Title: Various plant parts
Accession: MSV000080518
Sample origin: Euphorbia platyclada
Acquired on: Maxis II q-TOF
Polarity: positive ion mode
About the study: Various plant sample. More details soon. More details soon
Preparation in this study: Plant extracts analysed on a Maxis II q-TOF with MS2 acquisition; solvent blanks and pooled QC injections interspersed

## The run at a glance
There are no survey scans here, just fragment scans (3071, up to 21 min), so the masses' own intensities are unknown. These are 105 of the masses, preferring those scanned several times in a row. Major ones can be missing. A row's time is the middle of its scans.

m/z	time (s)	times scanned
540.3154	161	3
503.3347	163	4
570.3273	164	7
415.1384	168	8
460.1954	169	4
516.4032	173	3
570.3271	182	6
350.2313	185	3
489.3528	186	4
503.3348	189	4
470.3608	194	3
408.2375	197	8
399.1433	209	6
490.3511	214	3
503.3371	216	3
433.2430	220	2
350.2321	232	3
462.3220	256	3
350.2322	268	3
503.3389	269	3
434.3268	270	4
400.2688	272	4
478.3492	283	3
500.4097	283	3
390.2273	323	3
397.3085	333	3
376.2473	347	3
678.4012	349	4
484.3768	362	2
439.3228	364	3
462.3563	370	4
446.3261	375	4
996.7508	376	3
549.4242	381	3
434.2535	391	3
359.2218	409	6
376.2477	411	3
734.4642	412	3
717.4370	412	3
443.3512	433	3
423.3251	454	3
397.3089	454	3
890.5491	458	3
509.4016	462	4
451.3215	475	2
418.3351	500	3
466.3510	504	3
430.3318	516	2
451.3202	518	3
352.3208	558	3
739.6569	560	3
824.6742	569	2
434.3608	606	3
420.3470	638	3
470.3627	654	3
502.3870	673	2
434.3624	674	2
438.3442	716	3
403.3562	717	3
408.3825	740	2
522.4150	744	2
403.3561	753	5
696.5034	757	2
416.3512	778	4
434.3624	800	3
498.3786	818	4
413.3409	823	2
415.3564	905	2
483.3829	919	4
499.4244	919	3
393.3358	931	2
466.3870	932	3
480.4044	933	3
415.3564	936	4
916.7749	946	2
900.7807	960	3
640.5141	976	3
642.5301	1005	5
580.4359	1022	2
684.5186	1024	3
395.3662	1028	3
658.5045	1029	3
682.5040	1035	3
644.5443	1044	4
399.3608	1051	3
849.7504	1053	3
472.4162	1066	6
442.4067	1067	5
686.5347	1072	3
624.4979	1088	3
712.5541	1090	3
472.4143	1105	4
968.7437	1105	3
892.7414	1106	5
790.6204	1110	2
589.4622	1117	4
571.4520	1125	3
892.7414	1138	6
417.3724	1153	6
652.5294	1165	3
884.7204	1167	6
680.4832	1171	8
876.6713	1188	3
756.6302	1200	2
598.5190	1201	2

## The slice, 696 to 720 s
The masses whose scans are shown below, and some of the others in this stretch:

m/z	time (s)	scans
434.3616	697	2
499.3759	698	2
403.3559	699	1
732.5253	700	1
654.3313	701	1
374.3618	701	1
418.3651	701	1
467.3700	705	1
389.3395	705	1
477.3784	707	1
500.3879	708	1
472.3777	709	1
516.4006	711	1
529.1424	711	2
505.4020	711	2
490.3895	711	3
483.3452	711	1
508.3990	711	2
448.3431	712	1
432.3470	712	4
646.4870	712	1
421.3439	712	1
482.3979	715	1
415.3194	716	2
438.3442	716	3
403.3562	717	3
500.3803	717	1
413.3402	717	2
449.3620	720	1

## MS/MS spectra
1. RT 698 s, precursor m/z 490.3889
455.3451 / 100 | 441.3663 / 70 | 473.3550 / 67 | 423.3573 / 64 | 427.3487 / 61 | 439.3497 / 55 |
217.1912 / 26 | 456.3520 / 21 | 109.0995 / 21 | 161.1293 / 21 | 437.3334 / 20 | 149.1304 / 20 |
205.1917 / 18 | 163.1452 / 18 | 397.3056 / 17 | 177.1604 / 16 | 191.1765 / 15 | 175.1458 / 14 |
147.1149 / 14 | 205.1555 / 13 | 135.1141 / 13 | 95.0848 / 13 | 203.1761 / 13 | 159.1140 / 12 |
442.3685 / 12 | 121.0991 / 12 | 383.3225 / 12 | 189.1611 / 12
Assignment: Composition C30H52NO4+; not identified further. A better scan would help confirm this. Much of the strong signal is not assigned to this ion.

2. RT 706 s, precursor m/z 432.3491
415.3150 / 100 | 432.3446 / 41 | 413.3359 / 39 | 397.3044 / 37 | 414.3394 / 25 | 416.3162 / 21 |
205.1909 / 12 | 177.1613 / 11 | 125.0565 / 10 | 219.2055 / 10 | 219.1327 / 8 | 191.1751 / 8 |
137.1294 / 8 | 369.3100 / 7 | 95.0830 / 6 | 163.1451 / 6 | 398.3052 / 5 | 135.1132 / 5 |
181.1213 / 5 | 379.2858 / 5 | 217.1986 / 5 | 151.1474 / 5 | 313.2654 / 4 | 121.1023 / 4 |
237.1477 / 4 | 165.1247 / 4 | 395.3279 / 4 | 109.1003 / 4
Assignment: Best ion formula, uncertain: C27H46NO3+. (p = 0.52).
Fragment ions:
151.1474: C11H19+
181.1213: C11H17O2+
414.3394: C27H44NO2+ (loss of H2O)
415.3150: C27H43O3+ (loss of NH3)
432.3446: C27H46NO3+ (precursor)

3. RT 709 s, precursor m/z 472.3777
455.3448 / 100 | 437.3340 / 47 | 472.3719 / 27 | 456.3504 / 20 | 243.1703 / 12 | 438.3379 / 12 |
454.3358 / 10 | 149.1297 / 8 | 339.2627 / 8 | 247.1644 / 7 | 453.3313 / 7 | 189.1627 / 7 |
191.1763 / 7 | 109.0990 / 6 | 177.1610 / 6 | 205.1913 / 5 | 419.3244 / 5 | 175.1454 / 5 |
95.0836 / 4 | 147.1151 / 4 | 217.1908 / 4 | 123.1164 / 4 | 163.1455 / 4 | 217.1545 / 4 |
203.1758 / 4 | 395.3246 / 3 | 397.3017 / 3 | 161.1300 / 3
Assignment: Best ion formula, uncertain: C30H50NO3+. A better scan would help confirm this.

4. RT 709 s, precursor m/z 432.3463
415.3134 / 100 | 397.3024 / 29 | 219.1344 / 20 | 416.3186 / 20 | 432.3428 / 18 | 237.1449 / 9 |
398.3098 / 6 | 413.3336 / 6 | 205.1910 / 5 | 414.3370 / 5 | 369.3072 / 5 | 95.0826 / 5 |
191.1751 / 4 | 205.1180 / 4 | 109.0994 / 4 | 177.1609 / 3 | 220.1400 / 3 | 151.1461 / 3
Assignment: Best ion formula, uncertain: C27H46NO3+. Another ion of the same compound would help confirm this.

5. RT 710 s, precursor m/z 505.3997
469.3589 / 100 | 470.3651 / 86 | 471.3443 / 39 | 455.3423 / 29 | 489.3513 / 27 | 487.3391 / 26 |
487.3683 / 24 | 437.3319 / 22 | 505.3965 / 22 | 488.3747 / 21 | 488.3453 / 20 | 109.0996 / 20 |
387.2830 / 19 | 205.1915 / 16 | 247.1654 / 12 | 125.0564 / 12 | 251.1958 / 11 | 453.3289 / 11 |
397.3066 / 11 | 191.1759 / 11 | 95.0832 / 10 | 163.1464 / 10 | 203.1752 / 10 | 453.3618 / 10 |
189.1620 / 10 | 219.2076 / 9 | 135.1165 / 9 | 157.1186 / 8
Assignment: Best ion formula, uncertain: C30H53N2O4+. Another ion of the same compound would help confirm this. (p = 0.54).
Fragment ions:
109.0996: C8H13+
125.0564: C2H9N2O4+
135.1165: C10H15+
163.1464: C12H19+
219.2076: C11H27N2O2+
247.1654: C11H23N2O4+
251.1958: C11H27N2O4+
437.3319: C25H45N2O4+ (loss of C5H8)
470.3651: C30H48NO3+ (loss of H2O + NH3)
488.3747: C30H50NO4+ (loss of NH3)
505.3965: C30H53N2O4+ (precursor)

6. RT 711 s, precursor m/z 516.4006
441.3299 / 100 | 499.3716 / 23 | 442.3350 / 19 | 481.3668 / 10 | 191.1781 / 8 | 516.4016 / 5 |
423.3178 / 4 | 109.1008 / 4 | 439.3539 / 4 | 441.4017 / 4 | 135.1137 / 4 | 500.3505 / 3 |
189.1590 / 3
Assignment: Best ion formula, uncertain: C30H55NNaO4+. Another ion of the same compound would help confirm this. (p = 0.57).
Fragment ions:
441.3299: C27H46NaO3+ (loss of C3H9NO)
499.3716: C30H52NaO4+ (loss of NH3)
516.4016: C30H55NNaO4+ (precursor)

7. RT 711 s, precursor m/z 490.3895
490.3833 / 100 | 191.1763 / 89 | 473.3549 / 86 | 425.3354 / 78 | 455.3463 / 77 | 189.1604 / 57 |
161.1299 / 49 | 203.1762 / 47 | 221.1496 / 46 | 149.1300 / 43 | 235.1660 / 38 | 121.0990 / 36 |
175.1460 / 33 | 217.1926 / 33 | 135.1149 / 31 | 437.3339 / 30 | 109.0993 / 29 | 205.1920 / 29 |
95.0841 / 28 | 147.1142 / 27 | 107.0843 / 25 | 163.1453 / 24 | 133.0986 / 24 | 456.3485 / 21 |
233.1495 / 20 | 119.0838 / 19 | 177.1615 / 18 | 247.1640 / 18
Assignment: Composition C30H52NO4+; not identified further. A better scan would help confirm this. Much of the strong signal is not assigned to this ion.

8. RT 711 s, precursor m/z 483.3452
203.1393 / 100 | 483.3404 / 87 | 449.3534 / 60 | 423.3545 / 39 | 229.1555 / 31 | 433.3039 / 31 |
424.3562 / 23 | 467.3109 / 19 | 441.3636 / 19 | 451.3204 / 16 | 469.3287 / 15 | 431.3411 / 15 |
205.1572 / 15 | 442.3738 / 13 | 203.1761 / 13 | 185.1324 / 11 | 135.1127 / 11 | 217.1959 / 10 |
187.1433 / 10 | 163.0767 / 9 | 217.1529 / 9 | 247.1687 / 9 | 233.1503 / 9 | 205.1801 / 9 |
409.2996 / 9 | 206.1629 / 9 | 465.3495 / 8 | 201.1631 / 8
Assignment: Precursor loses CH4O to 451.3204, H2S to 449.3534.

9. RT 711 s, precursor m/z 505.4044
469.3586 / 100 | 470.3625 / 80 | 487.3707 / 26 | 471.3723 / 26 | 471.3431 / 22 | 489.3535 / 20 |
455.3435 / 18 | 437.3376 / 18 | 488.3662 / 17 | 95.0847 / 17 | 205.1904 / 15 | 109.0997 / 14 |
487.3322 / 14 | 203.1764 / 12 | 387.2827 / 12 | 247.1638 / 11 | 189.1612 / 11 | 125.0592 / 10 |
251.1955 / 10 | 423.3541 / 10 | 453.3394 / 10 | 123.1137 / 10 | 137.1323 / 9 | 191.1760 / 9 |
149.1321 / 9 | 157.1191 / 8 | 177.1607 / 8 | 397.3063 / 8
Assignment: Best ion formula, uncertain: C30H53N2O4+. Another ion of the same compound would help confirm this. (p = 0.51).
Fragment ions:
95.0847: C7H11+
109.0997: C8H13+
125.0592: C7H9O2+
247.1638: C11H23N2O4+
251.1955: C11H27N2O4+
423.3541: C25H47N2O3+ (loss of C5H6O)
437.3376: C25H45N2O4+ (loss of C5H8)
470.3625: C30H48NO3+ (loss of H2O + NH3)

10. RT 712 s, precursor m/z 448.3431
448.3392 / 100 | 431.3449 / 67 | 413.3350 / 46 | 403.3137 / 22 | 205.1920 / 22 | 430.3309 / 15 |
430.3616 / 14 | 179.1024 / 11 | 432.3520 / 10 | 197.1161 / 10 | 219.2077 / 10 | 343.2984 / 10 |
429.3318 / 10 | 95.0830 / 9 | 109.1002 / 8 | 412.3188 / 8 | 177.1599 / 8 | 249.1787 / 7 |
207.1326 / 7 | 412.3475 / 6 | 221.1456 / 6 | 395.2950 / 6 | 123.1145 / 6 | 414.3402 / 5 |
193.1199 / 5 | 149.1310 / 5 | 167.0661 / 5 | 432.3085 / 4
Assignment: Best ion formula, uncertain: C27H46NO4+. Much of the strong signal is not assigned to this ion.

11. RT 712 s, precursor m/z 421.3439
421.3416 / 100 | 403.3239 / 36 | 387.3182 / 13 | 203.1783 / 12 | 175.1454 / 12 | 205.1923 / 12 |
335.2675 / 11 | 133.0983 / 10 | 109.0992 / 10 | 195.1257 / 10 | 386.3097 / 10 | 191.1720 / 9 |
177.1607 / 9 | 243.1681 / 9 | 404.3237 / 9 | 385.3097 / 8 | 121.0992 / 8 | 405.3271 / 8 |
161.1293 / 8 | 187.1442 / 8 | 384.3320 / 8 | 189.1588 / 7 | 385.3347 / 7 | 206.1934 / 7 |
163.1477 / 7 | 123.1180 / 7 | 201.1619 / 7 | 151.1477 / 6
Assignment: Best ion formula, uncertain: C30H45O+. Another ion of the same compound would help confirm this.

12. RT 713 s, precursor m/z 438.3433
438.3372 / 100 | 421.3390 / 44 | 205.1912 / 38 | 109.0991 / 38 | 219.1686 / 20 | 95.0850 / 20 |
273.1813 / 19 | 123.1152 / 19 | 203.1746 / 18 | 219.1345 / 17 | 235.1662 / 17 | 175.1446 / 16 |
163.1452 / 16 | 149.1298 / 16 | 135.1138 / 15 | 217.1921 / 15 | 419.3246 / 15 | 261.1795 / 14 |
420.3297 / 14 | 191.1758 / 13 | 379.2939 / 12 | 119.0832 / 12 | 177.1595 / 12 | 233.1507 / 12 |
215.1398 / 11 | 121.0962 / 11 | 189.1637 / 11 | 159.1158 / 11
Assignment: Precursor loses H2O to 420.3297.

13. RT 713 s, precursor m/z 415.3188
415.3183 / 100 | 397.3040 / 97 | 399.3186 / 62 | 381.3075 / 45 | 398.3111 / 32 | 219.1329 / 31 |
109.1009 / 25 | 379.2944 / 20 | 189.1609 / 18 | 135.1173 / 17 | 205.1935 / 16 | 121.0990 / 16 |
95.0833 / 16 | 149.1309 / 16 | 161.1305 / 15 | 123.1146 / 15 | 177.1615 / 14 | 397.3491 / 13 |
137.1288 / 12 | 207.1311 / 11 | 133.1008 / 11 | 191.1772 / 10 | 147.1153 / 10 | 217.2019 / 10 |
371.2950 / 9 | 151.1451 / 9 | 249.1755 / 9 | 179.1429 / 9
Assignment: Best ion formula, uncertain: C27H43O3+.

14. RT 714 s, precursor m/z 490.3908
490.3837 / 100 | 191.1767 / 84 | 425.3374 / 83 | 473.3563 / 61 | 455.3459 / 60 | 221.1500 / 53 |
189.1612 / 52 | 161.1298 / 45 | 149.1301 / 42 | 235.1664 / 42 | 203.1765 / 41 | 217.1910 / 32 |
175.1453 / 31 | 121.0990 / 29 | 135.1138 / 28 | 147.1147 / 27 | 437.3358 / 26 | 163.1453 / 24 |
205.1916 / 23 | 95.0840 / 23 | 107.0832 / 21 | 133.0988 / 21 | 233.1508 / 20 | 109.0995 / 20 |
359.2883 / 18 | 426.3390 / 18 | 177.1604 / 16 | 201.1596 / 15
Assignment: Composition C30H52NO4+; not identified further. A better scan would help confirm this. Much of the strong signal is not assigned to this ion.

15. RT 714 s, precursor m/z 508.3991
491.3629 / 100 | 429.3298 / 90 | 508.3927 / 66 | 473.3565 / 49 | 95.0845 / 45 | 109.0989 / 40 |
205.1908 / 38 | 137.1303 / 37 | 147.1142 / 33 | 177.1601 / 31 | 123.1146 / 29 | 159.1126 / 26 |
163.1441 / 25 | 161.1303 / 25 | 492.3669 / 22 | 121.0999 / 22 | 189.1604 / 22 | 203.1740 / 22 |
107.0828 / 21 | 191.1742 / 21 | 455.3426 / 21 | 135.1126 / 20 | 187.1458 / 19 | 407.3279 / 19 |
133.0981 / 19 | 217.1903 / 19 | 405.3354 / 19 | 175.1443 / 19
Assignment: Best ion formula, uncertain: C30H54NO5+. Another ion of the same compound would help confirm this. Much of the strong signal is not assigned to this ion.

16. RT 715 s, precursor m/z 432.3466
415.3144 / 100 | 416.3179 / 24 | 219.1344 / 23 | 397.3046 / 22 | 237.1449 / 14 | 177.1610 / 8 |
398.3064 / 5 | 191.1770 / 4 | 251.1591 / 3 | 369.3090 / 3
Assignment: Best ion formula, uncertain: C27H46NO3+. Another ion of the same compound would help confirm this.

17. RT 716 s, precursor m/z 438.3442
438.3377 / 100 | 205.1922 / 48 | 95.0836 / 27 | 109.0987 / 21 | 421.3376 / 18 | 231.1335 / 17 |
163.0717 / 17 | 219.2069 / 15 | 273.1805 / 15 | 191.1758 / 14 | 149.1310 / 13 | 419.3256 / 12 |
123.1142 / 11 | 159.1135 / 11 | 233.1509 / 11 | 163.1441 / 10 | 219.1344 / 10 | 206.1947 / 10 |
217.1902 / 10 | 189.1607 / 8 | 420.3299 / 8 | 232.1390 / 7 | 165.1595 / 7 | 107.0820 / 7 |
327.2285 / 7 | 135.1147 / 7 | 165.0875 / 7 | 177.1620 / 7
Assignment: Precursor loses H2O to 420.3299.

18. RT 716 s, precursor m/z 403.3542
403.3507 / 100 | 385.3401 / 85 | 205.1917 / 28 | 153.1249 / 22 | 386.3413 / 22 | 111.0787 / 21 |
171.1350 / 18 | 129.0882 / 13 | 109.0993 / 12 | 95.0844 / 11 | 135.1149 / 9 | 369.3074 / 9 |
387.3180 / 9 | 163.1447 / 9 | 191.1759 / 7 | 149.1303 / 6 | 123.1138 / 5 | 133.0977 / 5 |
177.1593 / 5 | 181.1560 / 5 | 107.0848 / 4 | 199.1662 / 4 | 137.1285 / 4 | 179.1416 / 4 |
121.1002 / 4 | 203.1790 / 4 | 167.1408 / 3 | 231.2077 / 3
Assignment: Ranked ion formulas (unconfirmed): C22H47N2O4+ 0.33; C25H48NaO2+ 0.15. Precursor loses H2O to 385.3401.

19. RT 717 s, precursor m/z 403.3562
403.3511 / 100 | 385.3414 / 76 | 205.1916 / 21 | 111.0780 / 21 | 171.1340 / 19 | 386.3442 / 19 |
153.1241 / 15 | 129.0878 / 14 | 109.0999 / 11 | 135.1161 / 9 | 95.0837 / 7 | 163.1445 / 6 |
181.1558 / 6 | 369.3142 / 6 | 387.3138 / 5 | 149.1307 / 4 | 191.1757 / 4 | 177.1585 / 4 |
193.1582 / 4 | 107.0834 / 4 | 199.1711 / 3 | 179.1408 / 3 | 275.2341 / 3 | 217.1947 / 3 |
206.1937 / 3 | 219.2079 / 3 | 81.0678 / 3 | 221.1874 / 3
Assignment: Ranked ion formulas (unconfirmed): C27H47O2+ 0.45.

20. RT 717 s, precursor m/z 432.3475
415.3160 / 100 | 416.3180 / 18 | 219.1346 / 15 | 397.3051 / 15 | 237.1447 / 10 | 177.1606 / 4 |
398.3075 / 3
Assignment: Ion C27H46NO3+, likely [M+NH4]+ of C27H42O3; structure open. (p = 0.95).
Fragment ions:
397.3051: C27H41O2+ (loss of H2O + NH3)
415.3160: C27H43O3+ (loss of NH3)

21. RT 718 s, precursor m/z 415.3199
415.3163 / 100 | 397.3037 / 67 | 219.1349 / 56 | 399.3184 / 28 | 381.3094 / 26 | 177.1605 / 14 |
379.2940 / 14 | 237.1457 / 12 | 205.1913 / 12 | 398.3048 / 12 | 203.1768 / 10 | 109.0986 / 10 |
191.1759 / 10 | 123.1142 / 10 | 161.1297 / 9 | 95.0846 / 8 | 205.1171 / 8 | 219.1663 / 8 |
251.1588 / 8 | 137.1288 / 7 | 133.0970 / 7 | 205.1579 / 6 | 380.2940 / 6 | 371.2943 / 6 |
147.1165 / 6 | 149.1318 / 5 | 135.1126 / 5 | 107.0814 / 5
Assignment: Best ion formula, uncertain: C27H43O3+. A better scan would help confirm this.

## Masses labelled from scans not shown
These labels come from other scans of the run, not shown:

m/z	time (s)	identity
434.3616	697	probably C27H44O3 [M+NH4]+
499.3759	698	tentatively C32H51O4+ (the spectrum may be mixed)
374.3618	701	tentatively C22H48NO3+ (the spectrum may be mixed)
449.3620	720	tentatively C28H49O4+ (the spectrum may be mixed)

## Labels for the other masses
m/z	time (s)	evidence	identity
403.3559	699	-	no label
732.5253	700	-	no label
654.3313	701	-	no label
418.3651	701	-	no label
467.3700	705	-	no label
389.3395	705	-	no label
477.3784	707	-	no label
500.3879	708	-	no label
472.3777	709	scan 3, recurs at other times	tentatively C30H50NO3+ (perhaps background, or a peak's tail)
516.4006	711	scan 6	tentatively C30H55NNaO4+
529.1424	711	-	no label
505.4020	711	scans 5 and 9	tentatively C30H53N2O4+
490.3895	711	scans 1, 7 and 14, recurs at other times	probably C30H52NO4+ (the spectrum may be mixed) (perhaps background, or a peak's tail)
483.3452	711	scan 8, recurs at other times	no label (perhaps background, or a peak's tail)
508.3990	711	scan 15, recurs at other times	tentatively C30H54NO5+ (the spectrum may be mixed) (perhaps background, or a peak's tail)
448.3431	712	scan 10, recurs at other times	tentatively C27H46NO4+ (the spectrum may be mixed) (perhaps background, or a peak's tail)
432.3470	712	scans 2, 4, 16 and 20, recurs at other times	probably C27H42O3 [M+NH4]+ (perhaps background, or a peak's tail)
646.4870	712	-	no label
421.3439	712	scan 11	tentatively C30H45O+
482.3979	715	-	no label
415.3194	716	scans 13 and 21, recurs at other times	tentatively C27H43O3+ (perhaps background, or a peak's tail)
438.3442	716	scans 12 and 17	no label
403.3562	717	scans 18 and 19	no label
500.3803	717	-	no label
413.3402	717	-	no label